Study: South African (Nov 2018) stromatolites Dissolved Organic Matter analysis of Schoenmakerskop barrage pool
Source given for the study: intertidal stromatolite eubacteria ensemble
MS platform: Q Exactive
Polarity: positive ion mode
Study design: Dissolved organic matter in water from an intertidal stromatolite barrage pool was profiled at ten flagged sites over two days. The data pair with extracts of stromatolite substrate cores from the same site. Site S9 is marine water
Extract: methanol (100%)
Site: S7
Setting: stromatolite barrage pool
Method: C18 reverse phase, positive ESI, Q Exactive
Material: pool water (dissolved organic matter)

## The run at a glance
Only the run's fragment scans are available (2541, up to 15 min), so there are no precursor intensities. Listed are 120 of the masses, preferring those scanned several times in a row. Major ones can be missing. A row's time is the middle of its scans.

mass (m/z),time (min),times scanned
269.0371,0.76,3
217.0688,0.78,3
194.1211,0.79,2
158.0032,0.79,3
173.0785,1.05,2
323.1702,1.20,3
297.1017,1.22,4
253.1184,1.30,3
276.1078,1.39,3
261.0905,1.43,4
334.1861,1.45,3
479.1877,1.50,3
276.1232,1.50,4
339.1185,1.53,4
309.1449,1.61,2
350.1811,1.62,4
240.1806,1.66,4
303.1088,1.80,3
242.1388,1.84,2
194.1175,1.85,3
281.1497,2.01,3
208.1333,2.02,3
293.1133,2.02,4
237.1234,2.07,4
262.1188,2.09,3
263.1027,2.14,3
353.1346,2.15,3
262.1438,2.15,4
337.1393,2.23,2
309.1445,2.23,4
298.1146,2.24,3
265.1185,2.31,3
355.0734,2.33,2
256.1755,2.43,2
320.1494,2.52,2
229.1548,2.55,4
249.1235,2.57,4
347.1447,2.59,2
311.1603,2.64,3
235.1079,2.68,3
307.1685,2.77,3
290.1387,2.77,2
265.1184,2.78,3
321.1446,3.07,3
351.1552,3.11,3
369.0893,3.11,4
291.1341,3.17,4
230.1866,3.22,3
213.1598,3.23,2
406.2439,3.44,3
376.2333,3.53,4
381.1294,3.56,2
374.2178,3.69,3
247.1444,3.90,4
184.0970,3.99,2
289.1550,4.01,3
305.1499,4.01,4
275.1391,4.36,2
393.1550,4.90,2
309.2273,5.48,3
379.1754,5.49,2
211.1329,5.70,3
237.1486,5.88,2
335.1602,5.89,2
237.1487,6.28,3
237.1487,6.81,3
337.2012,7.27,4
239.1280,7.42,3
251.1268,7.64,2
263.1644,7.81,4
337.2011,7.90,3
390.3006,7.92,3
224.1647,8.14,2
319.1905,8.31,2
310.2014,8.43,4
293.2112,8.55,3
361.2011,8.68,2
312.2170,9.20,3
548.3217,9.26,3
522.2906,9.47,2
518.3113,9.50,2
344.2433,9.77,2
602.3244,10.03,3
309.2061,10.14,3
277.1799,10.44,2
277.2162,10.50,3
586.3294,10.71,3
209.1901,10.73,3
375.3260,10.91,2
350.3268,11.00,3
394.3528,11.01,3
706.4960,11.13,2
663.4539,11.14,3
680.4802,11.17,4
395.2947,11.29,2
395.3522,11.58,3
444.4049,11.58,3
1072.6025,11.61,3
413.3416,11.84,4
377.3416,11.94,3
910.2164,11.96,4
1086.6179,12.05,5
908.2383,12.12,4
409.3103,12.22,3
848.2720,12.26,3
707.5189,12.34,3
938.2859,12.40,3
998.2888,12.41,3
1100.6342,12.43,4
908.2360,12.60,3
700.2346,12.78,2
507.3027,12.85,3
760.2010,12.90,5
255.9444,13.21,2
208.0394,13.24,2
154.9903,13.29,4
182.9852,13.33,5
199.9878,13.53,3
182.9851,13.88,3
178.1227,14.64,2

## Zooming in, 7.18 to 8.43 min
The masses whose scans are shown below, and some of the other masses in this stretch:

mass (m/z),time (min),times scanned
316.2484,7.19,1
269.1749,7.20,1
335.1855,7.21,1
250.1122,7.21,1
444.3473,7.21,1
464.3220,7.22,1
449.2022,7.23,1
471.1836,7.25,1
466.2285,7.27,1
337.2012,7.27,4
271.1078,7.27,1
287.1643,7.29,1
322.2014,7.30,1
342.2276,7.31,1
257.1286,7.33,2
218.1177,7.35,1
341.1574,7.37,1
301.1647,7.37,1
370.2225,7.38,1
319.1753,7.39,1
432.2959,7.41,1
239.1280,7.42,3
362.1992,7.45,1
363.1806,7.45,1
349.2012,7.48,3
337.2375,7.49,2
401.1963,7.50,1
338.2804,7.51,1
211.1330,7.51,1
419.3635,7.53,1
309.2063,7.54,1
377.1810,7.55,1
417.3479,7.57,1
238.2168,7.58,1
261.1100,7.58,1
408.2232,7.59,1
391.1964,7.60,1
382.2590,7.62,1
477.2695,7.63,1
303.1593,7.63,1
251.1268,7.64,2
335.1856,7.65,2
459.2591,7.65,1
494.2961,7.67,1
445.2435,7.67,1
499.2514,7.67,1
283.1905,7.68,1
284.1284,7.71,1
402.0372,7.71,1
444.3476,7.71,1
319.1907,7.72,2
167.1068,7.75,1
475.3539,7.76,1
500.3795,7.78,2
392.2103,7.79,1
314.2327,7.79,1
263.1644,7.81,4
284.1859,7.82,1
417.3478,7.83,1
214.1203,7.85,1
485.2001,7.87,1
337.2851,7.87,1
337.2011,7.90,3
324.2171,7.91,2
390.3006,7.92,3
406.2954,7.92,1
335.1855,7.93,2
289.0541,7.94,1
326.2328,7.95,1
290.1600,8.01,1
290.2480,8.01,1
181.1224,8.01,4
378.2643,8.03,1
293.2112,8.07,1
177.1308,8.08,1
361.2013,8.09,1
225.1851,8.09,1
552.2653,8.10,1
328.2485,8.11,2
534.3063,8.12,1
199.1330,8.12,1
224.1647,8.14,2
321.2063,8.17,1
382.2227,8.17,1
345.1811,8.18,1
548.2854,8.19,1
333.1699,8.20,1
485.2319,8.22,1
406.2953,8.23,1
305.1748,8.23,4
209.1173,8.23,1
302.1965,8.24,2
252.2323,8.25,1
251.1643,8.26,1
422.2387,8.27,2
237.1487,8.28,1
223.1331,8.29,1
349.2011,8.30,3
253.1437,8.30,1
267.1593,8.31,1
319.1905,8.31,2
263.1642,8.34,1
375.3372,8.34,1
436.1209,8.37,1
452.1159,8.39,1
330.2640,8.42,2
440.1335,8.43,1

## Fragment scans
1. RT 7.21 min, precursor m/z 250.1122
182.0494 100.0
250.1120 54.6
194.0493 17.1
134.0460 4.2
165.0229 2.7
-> [M+H]+ of C11H15N5S; best candidate, uncertain: N-(3-methylbut-2-enyl)-2-methylsulfanyl-7H-purin-6-amine, CSc1nc(NCC=C(C)C)c2[nH]cnc2n1.
Candidates for C11H15N5S [M+H]+, with the chance of each:
  N-(3-methylbut-2-enyl)-2-methylsulfanyl-7H-purin-6-amine, CSc1nc(NCC=C(C)C)c2[nH]cnc2n1: 0.61
  not listed: 0.39
Annotated peaks:
  250.1120 = C11H16N5S+ (precursor)
  194.0493 = C7H8N5S+ loss of C4H8
  182.0494 = C6H8N5S+ loss of C5H8
  134.0460 = C5H4N5+

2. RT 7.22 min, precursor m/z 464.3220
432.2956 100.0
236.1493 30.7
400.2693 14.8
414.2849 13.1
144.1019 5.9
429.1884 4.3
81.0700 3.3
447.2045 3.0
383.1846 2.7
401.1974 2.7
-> Tentative composition C23H46NO8+.
Annotated peaks:
  432.2956 = C22H42NO7+ loss of CH4O
  414.2849 = C22H40NO6+
  400.2693 = C21H38NO6+
  236.1493 = C10H22NO5+
  144.1019 = C7H14NO2+

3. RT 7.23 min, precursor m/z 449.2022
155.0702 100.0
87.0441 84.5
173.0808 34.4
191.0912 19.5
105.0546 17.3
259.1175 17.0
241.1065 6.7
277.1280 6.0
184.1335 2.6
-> [M+H]+ of C20H32O11; best candidate, uncertain: CC(O)CC(=O)OC(C)CC(=O)OC(C)CC(=O)OC(C)CC(=O)OC(C)CC(=O)O. Likely class: Carboxylic acids and derivatives.
Candidates, with the chance of each:
  CC(O)CC(=O)OC(C)CC(=O)OC(C)CC(=O)OC(C)CC(=O)OC(C)CC(=O)O as [M+H]+: 0.52
  CC(O)CC(=O)OC(C)CC(=O)OCC(OC(=O)CC(C)OC(=O)CC(C)O)C(O)CO as [M+H-H2O]+: 0.06
  CC(O)CC(=O)OC(C)CC(=O)OCC(O)C(O)COC(=O)CC(C)OC(=O)CC(C)O as [M+H-H2O]+: 0.05
  CC(O)CC(=O)OC(C)CC(=O)OC(CO)C(CO)OC(=O)CC(C)OC(=O)CC(C)O as [M+H-H2O]+: 0.05
  CC(O)CC(=O)OCC(OC(=O)CC(C)O)C(COC(=O)CC(C)O)OC(=O)CC(C)O as [M+H-H2O]+: 0.04
  not listed: 0.28
Annotated peaks:
  277.1280 = C12H21O7+
  259.1175 = C12H19O6+
  241.1065 = C12H17O5+
  191.0912 = C8H15O5+
  173.0808 = C8H13O4+
  155.0702 = C8H11O3+
  105.0546 = C4H9O3+
  87.0441 = C4H7O2+

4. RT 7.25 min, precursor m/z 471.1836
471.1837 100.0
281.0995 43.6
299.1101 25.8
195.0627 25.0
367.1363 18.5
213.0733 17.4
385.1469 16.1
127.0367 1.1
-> Appears at about the same time as scan 3, and together they fit one molecule, C20H32O11, as [M+H]+ there and [M+Na]+ here. [M+Na]+ of C20H32O11, probably CC(O)CC(=O)OC(C)CC(=O)OC(C)CC(=O)OC(C)CC(=O)OC(C)CC(=O)O.
Candidates for C20H32O11 [M+Na]+, with the chance of each:
  CC(O)CC(=O)OC(C)CC(=O)OC(C)CC(=O)OC(C)CC(=O)OC(C)CC(=O)O: 0.78
  not listed: 0.22
Annotated peaks:
  471.1837 = C20H32NaO11+ (precursor)
  385.1469 = C16H26NaO9+ loss of C4H6O2
  367.1363 = C16H24NaO8+
  299.1101 = C12H20NaO7+
  281.0995 = C12H18NaO6+
  213.0733 = C8H14NaO5+
  195.0627 = C8H12NaO4+

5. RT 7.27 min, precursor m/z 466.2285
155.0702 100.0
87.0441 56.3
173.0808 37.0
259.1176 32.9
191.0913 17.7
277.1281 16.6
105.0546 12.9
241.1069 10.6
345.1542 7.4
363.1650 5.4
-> Comes out with scan 4, and the two masses fit one molecule, C20H32O11, as [M+Na]+ there and [M+NH4]+ here. [M+NH4]+ of C20H32O11, probably CC(O)CC(=O)OC(C)CC(=O)OC(C)CC(=O)OC(C)CC(=O)OC(C)CC(=O)O. Likely class: Carboxylic acids and derivatives.
Candidates for C20H32O11 [M+NH4]+, with the chance of each:
  CC(O)CC(=O)OC(C)CC(=O)OC(C)CC(=O)OC(C)CC(=O)OC(C)CC(=O)O: 0.74
  not listed: 0.26
Annotated peaks:
  363.1650 = C16H27O9+
  345.1542 = C16H25O8+
  277.1281 = C12H21O7+
  259.1176 = C12H19O6+
  241.1069 = C12H17O5+
  191.0913 = C8H15O5+
  173.0808 = C8H13O4+
  155.0702 = C8H11O3+
  105.0546 = C4H9O3+
  87.0441 = C4H7O2+

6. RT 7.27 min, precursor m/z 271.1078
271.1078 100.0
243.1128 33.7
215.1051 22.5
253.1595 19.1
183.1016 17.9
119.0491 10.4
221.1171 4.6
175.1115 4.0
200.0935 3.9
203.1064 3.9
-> Likely formula C15H14N2O3 ([M+H]+, ion C15H15N2O3+).

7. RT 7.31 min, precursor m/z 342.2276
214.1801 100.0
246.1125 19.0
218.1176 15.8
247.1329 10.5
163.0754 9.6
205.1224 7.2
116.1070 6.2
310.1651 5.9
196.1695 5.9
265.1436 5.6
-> Tentative composition C18H32NO5+. A better scan would help confirm this.
Annotated peaks:
  265.1436 = C15H21O4+
  247.1329 = C15H19O3+
  214.1801 = C12H24NO2+
  196.1695 = C12H22NO+
  163.0754 = C10H11O2+

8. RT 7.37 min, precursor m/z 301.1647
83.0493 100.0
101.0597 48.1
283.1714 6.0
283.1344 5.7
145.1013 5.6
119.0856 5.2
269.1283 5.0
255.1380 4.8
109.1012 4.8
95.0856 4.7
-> Tentative composition C15H25O6+.
Candidates for C15H24O6 [M+H]+, with the chance of each:
  4,8,12-triethyl-1,5,9-trioxacyclododecane-2,6,10-trione, CCC1CC(=O)OC(CC)CC(=O)OC(CC)CC(=O)O1: 0.09
  1,7,13-trioxacyclooctadecane-2,8,14-trione, O=C1CCCCOC(=O)CCCCOC(=O)CCCCO1: 0.04
  not listed: 0.87
Annotated peaks:
  119.0856 = C9H11+
  109.1012 = C8H13+
  101.0597 = C5H9O2+
  95.0856 = C7H11+
  83.0493 = C5H7O+

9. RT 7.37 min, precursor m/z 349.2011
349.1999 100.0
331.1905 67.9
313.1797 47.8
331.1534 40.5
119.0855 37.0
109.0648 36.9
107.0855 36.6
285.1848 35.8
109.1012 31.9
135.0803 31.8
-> Likely formula C20H28O5 ([M+H]+, ion C20H29O5+).
Annotated peaks:
  349.1999 = C20H29O5+ (precursor)
  331.1905 = C20H27O4+ loss of H2O
  313.1797 = C20H25O3+ loss of 2 H2O
  285.1848 = C19H25O2+ loss of CH2O2 + H2O
  119.0855 = C9H11+
  109.1012 = C8H13+
  109.0648 = C7H9O+
  107.0855 = C8H11+

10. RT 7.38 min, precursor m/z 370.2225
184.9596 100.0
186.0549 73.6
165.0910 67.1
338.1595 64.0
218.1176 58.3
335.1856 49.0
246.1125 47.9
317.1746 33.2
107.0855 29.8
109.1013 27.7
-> The ion is C19H32NO6+. A better scan would help confirm this.
Annotated peaks:
  335.1856 = C19H27O5+ loss of H2O + NH3
  317.1746 = C19H25O4+ loss of 2 H2O + NH3
  186.0549 = C11H8NO2+
  165.0910 = C10H13O2+
  109.1013 = C8H13+
  107.0855 = C8H11+

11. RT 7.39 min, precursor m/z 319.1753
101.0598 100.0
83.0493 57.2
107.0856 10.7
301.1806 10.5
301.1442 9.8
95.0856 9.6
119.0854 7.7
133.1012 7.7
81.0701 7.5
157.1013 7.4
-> Tentative composition C15H27O7+.
Annotated peaks:
  157.1013 = C12H13+
  119.0854 = C9H11+
  107.0856 = C8H11+
  101.0598 = C5H9O2+
  95.0856 = C7H11+
  83.0493 = C5H7O+
  81.0701 = C6H9+

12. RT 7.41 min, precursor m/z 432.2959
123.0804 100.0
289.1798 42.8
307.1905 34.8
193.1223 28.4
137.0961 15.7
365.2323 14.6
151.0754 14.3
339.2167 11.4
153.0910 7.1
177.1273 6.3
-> Likely formula C22H38O7 ([M+NH4]+, ion C22H42NO7+).
Candidates for C22H38O7 [M+NH4]+, with the chance of each:
  CCC1OC(=O)C(C)C(=O)C(C)CC(C)(OC)CC(C)C(=O)C(C)C(O)C1(C)O: 0.11
  COC1C(C)CC2(CO2)C(=O)C(C)C(O)C(C)C(C)OC(=O)C(C)C(OC)C1C: 0.05
  CCC1OC(=O)C(C)C(O)C(C)C2OC3(OC1(C)C(O)C3C)C(C)CC2(C)OC: 0.04
  not listed: 0.80
Annotated peaks:
  365.2323 = C21H33O5+
  339.2167 = C19H31O5+
  193.1223 = C12H17O2+
  177.1273 = C12H17O+
  153.0910 = C9H13O2+
  151.0754 = C9H11O2+
  137.0961 = C9H13O+

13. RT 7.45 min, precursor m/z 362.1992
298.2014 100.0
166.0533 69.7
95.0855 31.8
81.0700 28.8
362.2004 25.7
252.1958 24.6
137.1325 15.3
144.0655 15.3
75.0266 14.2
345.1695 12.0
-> Tentative composition C17H32NO5S+.
Annotated peaks:
  362.2004 = C17H32NO5S+ (precursor)
  298.2014 = C16H28NO4+ loss of CH4OS
  252.1958 = C15H26NO2+
  166.0533 = C5H12NO3S+
  144.0655 = C6H10NO3+
  137.1325 = C10H17+
  95.0855 = C7H11+
  81.0700 = C6H9+
  75.0266 = C3H7S+

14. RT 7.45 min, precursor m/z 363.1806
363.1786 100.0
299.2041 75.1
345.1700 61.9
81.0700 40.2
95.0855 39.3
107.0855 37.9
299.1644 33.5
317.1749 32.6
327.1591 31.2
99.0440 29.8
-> Likely formula C20H26O6 ([M+H]+, ion C20H27O6+).
Annotated peaks:
  363.1786 = C20H27O6+ (precursor)
  345.1700 = C20H25O5+ loss of H2O
  327.1591 = C20H23O4+ loss of 2 H2O
  317.1749 = C19H25O4+ loss of CH2O2
  299.1644 = C19H23O3+ loss of CH2O2 + H2O
  107.0855 = C8H11+
  99.0440 = C5H7O2+
  95.0855 = C7H11+
  81.0700 = C6H9+

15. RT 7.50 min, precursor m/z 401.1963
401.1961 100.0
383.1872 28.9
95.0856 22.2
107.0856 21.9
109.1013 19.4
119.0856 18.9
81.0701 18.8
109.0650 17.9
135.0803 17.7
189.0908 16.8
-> The ion is C23H29O6+.
Annotated peaks:
  401.1961 = C23H29O6+ (precursor)
  189.0908 = C12H13O2+
  119.0856 = C9H11+
  109.1013 = C8H13+
  109.0650 = C7H9O+
  107.0856 = C8H11+
  95.0856 = C7H11+
  81.0701 = C6H9+

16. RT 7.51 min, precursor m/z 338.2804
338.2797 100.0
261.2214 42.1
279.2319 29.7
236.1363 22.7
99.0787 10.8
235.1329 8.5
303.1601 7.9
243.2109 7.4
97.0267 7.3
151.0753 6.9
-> Small ions: 151.0753 C9H11O2+. No formula scored well. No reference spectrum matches.

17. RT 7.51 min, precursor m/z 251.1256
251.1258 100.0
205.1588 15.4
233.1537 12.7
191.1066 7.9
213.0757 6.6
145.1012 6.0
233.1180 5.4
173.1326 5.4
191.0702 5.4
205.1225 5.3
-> Likely formula C12H20O4 ([M+Na]+, ion C12H20NaO4+).
Annotated peaks:
  251.1258 = C12H20NaO4+ (precursor)
  191.1066 = C12H15O2+

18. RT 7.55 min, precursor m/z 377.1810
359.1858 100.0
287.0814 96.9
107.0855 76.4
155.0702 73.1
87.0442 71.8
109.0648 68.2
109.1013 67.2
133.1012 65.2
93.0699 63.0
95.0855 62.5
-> Likely formula C17H28O9 ([M+H]+, ion C17H29O9+). This ion alone may not settle the call.
Annotated peaks:
  155.0702 = C8H11O3+
  109.1013 = C8H13+
  109.0648 = C7H9O+
  107.0855 = C8H11+
  95.0855 = C7H11+
  93.0699 = C7H9+
  87.0442 = C4H7O2+

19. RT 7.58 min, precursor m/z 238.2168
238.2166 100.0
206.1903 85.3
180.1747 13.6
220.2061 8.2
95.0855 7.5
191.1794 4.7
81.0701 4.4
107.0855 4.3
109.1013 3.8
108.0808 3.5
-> The ion is C15H28NO+.
Annotated peaks:
  238.2166 = C15H28NO+ (precursor)
  220.2061 = C15H26N+ loss of H2O
  206.1903 = C14H24N+ loss of CH4O
  191.1794 = C14H23+ loss of CH5NO
  180.1747 = C12H22N+ loss of C3H6O
  109.1013 = C8H13+
  108.0808 = C7H10N+
  107.0855 = C8H11+
  95.0855 = C7H11+
  81.0701 = C6H9+

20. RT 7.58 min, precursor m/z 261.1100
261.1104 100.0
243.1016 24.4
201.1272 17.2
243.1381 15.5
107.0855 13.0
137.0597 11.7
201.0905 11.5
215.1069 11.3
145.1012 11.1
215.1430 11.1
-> Likely formula C13H18O4 ([M+Na]+, ion C13H18NaO4+). A better scan would help confirm this.
Annotated peaks:
  261.1104 = C13H18NaO4+ (precursor)
  201.0905 = C13H13O2+
  137.0597 = C8H9O2+
  107.0855 = C8H11+

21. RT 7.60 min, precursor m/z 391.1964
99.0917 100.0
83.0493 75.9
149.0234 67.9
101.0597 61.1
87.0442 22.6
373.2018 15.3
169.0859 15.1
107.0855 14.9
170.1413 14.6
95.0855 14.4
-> Tentative composition C18H31O9+. This ion alone may not settle the call.
Annotated peaks:
  169.0859 = C9H13O3+
  149.0234 = C8H5O3+
  107.0855 = C8H11+
  101.0597 = C5H9O2+
  95.0855 = C7H11+
  87.0442 = C4H7O2+
  83.0493 = C5H7O+

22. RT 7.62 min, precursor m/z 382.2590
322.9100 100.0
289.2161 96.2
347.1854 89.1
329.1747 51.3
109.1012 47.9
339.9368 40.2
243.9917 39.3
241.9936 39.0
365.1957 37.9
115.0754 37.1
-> Likely formula C21H32O5 ([M+NH4]+, ion C21H36NO5+).
Annotated peaks:
  289.2161 = C19H29O2+ loss of C2H7NO3
  115.0754 = C6H11O2+
  109.1012 = C8H13+

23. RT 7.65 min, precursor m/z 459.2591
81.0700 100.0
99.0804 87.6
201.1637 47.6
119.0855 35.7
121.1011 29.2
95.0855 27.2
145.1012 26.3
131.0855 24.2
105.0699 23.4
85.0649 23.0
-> Tentative composition C23H39O9+.
Annotated peaks:
  201.1637 = C15H21+
  131.0855 = C10H11+
  119.0855 = C9H11+
  105.0699 = C8H9+
  99.0804 = C6H11O+
  95.0855 = C7H11+
  85.0649 = C5H9O+
  81.0700 = C6H9+

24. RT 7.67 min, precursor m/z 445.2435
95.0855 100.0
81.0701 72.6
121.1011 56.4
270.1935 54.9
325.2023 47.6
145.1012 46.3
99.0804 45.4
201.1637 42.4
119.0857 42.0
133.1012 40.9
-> Likely formula C22H36O9 ([M+H]+, ion C22H37O9+). A better scan would help confirm this.
Annotated peaks:
  201.1637 = C15H21+
  119.0857 = C9H11+
  99.0804 = C6H11O+
  95.0855 = C7H11+
  81.0701 = C6H9+

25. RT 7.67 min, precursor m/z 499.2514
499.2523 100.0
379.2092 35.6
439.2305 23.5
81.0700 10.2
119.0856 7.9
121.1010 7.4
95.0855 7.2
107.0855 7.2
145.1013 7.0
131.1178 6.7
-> Precursor loses C2H4O2 to 439.2305. Small ions: 131.1178 C6H15N2O+, 119.0856 C9H11+, 107.0855 C8H11+, 95.0855 C7H11+, 81.0700 C6H9+. Tentative formulas, best first: C21H35N6O8+, score 0.36. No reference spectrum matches.

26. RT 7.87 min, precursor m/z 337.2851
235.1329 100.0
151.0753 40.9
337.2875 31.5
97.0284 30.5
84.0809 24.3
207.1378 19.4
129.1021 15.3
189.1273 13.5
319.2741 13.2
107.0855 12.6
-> Precursor loses H2O to 319.2741. Small ions: 151.0753 C9H11O2+, 129.1021 C6H13N2O+, 107.0855 C8H11+, 97.0284 C5H5O2+, 84.0809 C5H10N+. Possible markers: 84.0809 (lysine or pipecolate immonium). No formula scored well. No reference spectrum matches.

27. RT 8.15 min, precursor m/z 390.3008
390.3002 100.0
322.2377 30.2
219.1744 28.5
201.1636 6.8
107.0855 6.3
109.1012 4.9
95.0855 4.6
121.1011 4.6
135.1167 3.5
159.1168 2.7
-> The ion is C24H40NO3+.
Annotated peaks:
  390.3002 = C24H40NO3+ (precursor)
  322.2377 = C19H32NO3+ loss of C5H8
  219.1744 = C15H23O+
  201.1636 = C15H21+
  159.1168 = C12H15+
  135.1167 = C10H15+
  109.1012 = C8H13+
  107.0855 = C8H11+
  95.0855 = C7H11+

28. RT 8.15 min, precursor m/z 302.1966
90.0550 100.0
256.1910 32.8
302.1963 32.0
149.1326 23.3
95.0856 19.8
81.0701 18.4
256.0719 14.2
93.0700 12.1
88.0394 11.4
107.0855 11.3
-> Likely formula C15H27NO5 ([M+H]+, ion C15H28NO5+).
Annotated peaks:
  302.1963 = C15H28NO5+ (precursor)
  256.1910 = C14H26NO3+ loss of CH2O2
  149.1326 = C11H17+
  107.0855 = C8H11+
  95.0856 = C7H11+
  93.0700 = C7H9+
  90.0550 = C3H8NO2+
  88.0394 = C3H6NO2+
  81.0701 = C6H9+

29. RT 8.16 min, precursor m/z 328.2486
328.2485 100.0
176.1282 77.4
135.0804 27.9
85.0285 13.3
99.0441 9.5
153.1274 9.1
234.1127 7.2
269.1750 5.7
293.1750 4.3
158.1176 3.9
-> The ion is C18H34NO4+.
Annotated peaks:
  328.2485 = C18H34NO4+ (precursor)
  269.1750 = C15H25O4+ loss of C3H9N
  176.1282 = C8H18NO3+
  158.1176 = C8H16NO2+
  153.1274 = C10H17O+
  99.0441 = C5H7O2+
  85.0285 = C4H5O2+

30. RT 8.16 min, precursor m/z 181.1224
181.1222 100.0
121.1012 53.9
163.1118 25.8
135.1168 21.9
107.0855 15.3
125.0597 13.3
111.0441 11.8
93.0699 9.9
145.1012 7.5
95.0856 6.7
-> The ion is C11H17O2+. Likely class: Benzofurans.
Annotated peaks:
  181.1222 = C11H17O2+ (precursor)
  163.1118 = C11H15O+ loss of H2O
  135.1168 = C10H15+ loss of CH2O2
  125.0597 = C7H9O2+ loss of C4H8
  111.0441 = C6H7O2+ loss of C5H10
  107.0855 = C8H11+ loss of C3H6O2
  95.0856 = C7H11+ loss of C4H6O2
  93.0699 = C7H9+ loss of C4H8O2

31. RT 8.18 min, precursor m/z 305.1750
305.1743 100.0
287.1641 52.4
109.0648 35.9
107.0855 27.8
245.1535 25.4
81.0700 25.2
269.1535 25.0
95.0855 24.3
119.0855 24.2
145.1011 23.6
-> The ion is C18H25O4+.
Annotated peaks:
  305.1743 = C18H25O4+ (precursor)
  287.1641 = C18H23O3+ loss of H2O
  269.1535 = C18H21O2+ loss of 2 H2O
  245.1535 = C16H21O2+ loss of C2H4O2
  119.0855 = C9H11+
  109.0648 = C7H9O+
  107.0855 = C8H11+
  95.0855 = C7H11+
  81.0700 = C6H9+

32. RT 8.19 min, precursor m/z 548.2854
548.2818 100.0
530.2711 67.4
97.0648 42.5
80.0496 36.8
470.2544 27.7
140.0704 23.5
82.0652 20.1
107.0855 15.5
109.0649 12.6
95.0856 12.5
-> Small ions: 140.0704 C7H10NO2+, 109.0649 C7H9O+, 107.0855 C8H11+, 97.0648 C6H9O+, 95.0856 C7H11+, 82.0652 C5H8N+, 80.0496 C5H6N+. No formula scored well. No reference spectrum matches.

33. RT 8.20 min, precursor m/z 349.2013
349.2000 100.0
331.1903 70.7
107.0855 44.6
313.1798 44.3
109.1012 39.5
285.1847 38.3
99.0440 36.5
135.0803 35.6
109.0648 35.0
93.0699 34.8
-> Likely formula C20H28O5 ([M+H]+, ion C20H29O5+).
Annotated peaks:
  349.2000 = C20H29O5+ (precursor)
  331.1903 = C20H27O4+ loss of H2O
  313.1798 = C20H25O3+ loss of 2 H2O
  285.1847 = C19H25O2+ loss of CH2O2 + H2O
  109.1012 = C8H13+
  109.0648 = C7H9O+
  107.0855 = C8H11+
  99.0440 = C5H7O2+
  93.0699 = C7H9+

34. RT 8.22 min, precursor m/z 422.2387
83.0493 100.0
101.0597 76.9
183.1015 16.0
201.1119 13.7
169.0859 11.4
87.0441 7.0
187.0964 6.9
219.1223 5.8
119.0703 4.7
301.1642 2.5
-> Likely formula C19H32O9 ([M+NH4]+, ion C19H36NO9+).
Annotated peaks:
  219.1223 = C10H19O5+
  201.1119 = C10H17O4+
  187.0964 = C9H15O4+
  183.1015 = C10H15O3+
  169.0859 = C9H13O3+
  119.0703 = C5H11O3+
  101.0597 = C5H9O2+
  87.0441 = C4H7O2+
  83.0493 = C5H7O+

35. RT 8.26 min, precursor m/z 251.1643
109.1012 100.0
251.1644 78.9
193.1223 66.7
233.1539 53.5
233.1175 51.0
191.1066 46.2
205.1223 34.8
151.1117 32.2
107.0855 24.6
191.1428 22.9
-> The ion is C15H23O3+.
Annotated peaks:
  251.1644 = C15H23O3+ (precursor)
  233.1539 = C15H21O2+ loss of H2O
  205.1223 = C13H17O2+ loss of C2H6O
  193.1223 = C12H17O2+ loss of C3H6O
  191.1428 = C13H19O+ loss of C2H4O2
  191.1066 = C12H15O2+ loss of C3H8O
  151.1117 = C10H15O+
  109.1012 = C8H13+
  107.0855 = C8H11+

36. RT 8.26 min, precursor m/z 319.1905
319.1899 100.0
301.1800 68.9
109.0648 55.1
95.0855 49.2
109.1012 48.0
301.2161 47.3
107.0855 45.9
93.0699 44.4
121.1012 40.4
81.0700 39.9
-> The ion is C19H27O4+.
Annotated peaks:
  319.1899 = C19H27O4+ (precursor)
  301.1800 = C19H25O3+ loss of H2O
  109.1012 = C8H13+
  109.0648 = C7H9O+
  107.0855 = C8H11+
  95.0855 = C7H11+
  93.0699 = C7H9+
  81.0700 = C6H9+

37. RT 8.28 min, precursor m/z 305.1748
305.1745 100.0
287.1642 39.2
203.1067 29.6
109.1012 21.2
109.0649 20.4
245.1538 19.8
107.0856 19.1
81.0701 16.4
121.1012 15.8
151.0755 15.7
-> The ion is C18H25O4+.
Annotated peaks:
  305.1745 = C18H25O4+ (precursor)
  287.1642 = C18H23O3+ loss of H2O
  245.1538 = C16H21O2+ loss of C2H4O2
  203.1067 = C13H15O2+
  151.0755 = C9H11O2+
  109.1012 = C8H13+
  109.0649 = C7H9O+
  107.0856 = C8H11+
  81.0701 = C6H9+

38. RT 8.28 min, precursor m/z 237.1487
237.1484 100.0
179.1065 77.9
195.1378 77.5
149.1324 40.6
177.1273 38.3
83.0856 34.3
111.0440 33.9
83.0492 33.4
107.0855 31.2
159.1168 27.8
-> The ion is C14H21O3+.
Annotated peaks:
  237.1484 = C14H21O3+ (precursor)
  195.1378 = C12H19O2+ loss of C2H2O
  179.1065 = C11H15O2+ loss of C3H6O
  177.1273 = C12H17O+ loss of C2H4O2
  159.1168 = C12H15+ loss of C2H6O3
  149.1324 = C11H17+ loss of C3H4O3
  111.0440 = C6H7O2+
  107.0855 = C8H11+
  83.0856 = C6H11+
  83.0492 = C5H7O+

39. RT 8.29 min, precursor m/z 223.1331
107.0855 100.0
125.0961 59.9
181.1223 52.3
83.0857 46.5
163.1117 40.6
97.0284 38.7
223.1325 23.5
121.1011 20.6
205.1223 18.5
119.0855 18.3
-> The ion is C13H19O3+.
Annotated peaks:
  223.1325 = C13H19O3+ (precursor)
  205.1223 = C13H17O2+ loss of H2O
  181.1223 = C11H17O2+ loss of C2H2O
  163.1117 = C11H15O+ loss of C2H4O2
  125.0961 = C8H13O+ loss of C5H6O2
  119.0855 = C9H11+
  107.0855 = C8H11+
  97.0284 = C5H5O2+
  83.0857 = C6H11+

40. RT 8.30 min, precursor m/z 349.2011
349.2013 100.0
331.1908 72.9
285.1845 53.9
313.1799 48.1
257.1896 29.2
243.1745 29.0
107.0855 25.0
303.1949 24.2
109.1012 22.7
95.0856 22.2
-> Likely formula C20H28O5 ([M+H]+, ion C20H29O5+). Likely class: Prenol lipids.
Annotated peaks:
  349.2013 = C20H29O5+ (precursor)
  331.1908 = C20H27O4+ loss of H2O
  313.1799 = C20H25O3+ loss of 2 H2O
  303.1949 = C19H27O3+ loss of CH2O2
  285.1845 = C19H25O2+ loss of CH2O2 + H2O
  257.1896 = C18H25O+ loss of C2H4O4
  243.1745 = C17H23O+
  109.1012 = C8H13+
  107.0855 = C8H11+
  95.0856 = C7H11+

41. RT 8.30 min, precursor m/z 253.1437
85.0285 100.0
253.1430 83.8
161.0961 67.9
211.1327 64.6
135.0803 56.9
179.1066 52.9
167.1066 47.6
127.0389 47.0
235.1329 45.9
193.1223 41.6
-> The ion is best explained as C14H21O4+.
Annotated peaks:
  253.1430 = C14H21O4+ (precursor)
  235.1329 = C14H19O3+ loss of H2O
  211.1327 = C12H19O3+ loss of C2H2O
  193.1223 = C12H17O2+ loss of C2H4O2
  179.1066 = C11H15O2+ loss of C3H6O2
  167.1066 = C10H15O2+ loss of C4H6O2
  161.0961 = C11H13O+ loss of C3H8O3
  127.0389 = C6H7O3+
  85.0285 = C4H5O2+

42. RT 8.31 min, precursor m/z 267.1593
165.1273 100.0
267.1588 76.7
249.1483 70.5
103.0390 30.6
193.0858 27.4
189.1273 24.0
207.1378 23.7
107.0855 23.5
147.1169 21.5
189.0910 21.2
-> The ion is C15H23O4+.
Annotated peaks:
  267.1588 = C15H23O4+ (precursor)
  249.1483 = C15H21O3+ loss of H2O
  207.1378 = C13H19O2+ loss of C2H4O2
  193.0858 = C11H13O3+ loss of C4H10O
  189.1273 = C13H17O+ loss of C2H6O3
  189.0910 = C12H13O2+
  165.1273 = C11H17O+
  147.1169 = C11H15+
  107.0855 = C8H11+
  103.0390 = C4H7O3+

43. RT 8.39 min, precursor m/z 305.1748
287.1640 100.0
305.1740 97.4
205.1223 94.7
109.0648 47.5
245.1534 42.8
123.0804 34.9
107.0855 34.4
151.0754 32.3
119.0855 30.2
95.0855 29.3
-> The ion is C18H25O4+.
Annotated peaks:
  305.1740 = C18H25O4+ (precursor)
  287.1640 = C18H23O3+ loss of H2O
  245.1534 = C16H21O2+ loss of C2H4O2
  205.1223 = C13H17O2+
  151.0754 = C9H11O2+
  119.0855 = C9H11+
  109.0648 = C7H9O+
  107.0855 = C8H11+
  95.0855 = C7H11+

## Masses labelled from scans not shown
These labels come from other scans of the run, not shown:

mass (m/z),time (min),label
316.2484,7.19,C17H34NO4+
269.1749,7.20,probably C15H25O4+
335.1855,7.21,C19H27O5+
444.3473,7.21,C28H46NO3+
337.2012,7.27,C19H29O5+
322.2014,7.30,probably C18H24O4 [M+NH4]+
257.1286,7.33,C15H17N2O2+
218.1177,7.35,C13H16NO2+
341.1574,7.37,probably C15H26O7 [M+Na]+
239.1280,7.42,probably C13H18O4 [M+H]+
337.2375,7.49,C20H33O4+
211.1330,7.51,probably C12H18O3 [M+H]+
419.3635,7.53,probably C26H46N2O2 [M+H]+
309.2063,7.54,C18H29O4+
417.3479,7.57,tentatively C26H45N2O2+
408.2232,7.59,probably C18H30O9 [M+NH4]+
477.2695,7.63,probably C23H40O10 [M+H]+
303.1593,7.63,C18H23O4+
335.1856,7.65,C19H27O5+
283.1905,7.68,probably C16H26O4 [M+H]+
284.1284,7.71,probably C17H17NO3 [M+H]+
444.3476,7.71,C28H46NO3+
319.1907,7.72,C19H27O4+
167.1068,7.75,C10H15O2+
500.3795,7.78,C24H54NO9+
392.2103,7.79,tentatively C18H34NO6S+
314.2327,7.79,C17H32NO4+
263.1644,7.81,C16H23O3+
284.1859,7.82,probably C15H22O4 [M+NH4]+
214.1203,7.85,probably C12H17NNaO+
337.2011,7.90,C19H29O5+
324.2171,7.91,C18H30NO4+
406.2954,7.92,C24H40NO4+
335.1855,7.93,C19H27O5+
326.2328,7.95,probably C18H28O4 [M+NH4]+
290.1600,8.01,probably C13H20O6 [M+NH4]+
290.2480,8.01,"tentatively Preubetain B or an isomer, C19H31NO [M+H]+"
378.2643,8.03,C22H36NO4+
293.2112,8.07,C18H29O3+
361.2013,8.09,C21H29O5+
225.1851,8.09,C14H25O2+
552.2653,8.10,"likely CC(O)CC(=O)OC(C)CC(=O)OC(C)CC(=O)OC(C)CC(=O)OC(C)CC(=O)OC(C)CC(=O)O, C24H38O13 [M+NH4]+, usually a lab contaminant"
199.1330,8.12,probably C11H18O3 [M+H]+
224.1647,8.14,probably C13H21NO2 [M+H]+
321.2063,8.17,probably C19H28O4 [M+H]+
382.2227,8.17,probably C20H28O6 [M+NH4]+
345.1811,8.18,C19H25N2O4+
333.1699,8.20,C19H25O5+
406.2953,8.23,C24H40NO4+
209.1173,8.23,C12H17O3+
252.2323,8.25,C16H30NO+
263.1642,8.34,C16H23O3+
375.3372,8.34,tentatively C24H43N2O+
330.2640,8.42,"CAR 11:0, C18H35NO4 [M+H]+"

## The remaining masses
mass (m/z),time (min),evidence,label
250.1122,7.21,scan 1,"tentatively N-(3-methylbut-2-enyl)-2-methylsulfanyl-7H-purin-6-amine, C11H15N5S [M+H]+"
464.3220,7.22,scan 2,tentatively C23H46NO8+
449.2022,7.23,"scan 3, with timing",probably [M+H]+ of the molecule that gives 466.2285 (C20H32O11)
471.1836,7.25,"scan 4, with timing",probably [M+Na]+ of the molecule that gives 466.2285 (C20H32O11)
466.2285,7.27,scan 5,"likely CC(O)CC(=O)OC(C)CC(=O)OC(C)CC(=O)OC(C)CC(=O)OC(C)CC(=O)O, C20H32O11 [M+NH4]+"
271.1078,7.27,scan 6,probably C15H14N2O3 [M+H]+
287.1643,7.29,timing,probably [M+H-H2O]+ of the molecule that gives 322.2014 (C18H24O4)
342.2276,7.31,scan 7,tentatively C18H32NO5+
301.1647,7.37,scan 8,tentatively C15H25O6+
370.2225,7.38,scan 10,probably C19H32NO6+
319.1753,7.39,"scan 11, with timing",probably [M+H]+ of the molecule that gives 341.1574 (C15H26O7)
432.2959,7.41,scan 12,probably C22H38O7 [M+NH4]+
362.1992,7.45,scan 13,tentatively C17H32NO5S+
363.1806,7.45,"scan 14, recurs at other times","probably C20H26O6 [M+H]+ (perhaps background, or a peak's tail)"
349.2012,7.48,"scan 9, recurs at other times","probably C20H28O5 [M+H]+ (perhaps background, or a peak's tail)"
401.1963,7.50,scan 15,C23H29O6+
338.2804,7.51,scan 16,no label
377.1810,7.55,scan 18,probably C17H28O9 [M+H]+
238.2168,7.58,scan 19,C15H28NO+
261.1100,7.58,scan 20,probably C13H18O4 [M+Na]+
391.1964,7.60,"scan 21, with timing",probably [M+H]+ of the molecule that gives 408.2232 (C18H30O9)
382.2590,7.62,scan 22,probably C21H32O5 [M+NH4]+
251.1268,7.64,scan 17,probably C12H20O4 [M+Na]+
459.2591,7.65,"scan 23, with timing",probably [M+H-H2O]+ of the molecule that gives 477.2695 (C23H40O10)
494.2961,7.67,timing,probably [M+NH4]+ of the molecule that gives 477.2695 (C23H40O10)
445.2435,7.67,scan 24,probably C22H36O9 [M+H]+
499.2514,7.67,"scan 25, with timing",probably [M+Na]+ of the molecule that gives 477.2695 (C23H40O10)
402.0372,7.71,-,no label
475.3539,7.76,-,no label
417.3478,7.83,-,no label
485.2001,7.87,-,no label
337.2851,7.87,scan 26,no label
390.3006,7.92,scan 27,C24H40NO3+
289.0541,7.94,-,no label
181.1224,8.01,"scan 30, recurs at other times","C11H17O2+ (perhaps background, or a peak's tail)"
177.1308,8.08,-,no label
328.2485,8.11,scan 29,C18H34NO4+
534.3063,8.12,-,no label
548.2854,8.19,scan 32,no label
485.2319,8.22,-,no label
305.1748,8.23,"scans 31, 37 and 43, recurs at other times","C18H25O4+ (perhaps background, or a peak's tail)"
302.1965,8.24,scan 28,probably C15H27NO5 [M+H]+
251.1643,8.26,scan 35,C15H23O3+
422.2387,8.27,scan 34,probably C19H32O9 [M+NH4]+
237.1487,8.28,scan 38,C14H21O3+
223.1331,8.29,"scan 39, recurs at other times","C13H19O3+ (perhaps background, or a peak's tail)"
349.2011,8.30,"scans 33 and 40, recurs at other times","probably C20H28O5 [M+H]+ (perhaps background, or a peak's tail)"
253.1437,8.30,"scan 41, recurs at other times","C14H21O4+ (perhaps background, or a peak's tail)"
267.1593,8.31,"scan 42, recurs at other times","C15H23O4+ (perhaps background, or a peak's tail)"
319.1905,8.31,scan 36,C19H27O4+
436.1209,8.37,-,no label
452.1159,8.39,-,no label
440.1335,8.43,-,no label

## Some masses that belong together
- At 7.27 min, 3 masses probably come from one molecule, likely CC(O)CC(=O)OC(C)CC(=O)OC(C)CC(=O)OC(C)CC(=O)OC(C)CC(=O)O (C20H32O11): 466.2285 [M+NH4]+, 449.2022 [M+H]+ and 471.1836 [M+Na]+.
- At 7.30 min, 2 masses probably come from one molecule, C18H24O4: 322.2014 [M+NH4]+ and 287.1643 [M+H-H2O]+.
- At 7.37 min, 2 masses probably come from one molecule, C15H26O7: 341.1574 [M+Na]+ and 319.1753 [M+H]+.
- At 7.59 min, 2 masses probably come from one molecule, C18H30O9: 408.2232 [M+NH4]+ and 391.1964 [M+H]+.
- At 7.63 min, 4 masses probably come from one molecule, C23H40O10: 477.2695 [M+H]+, 499.2514 [M+Na]+, 494.2961 [M+NH4]+ and 459.2591 [M+H-H2O]+.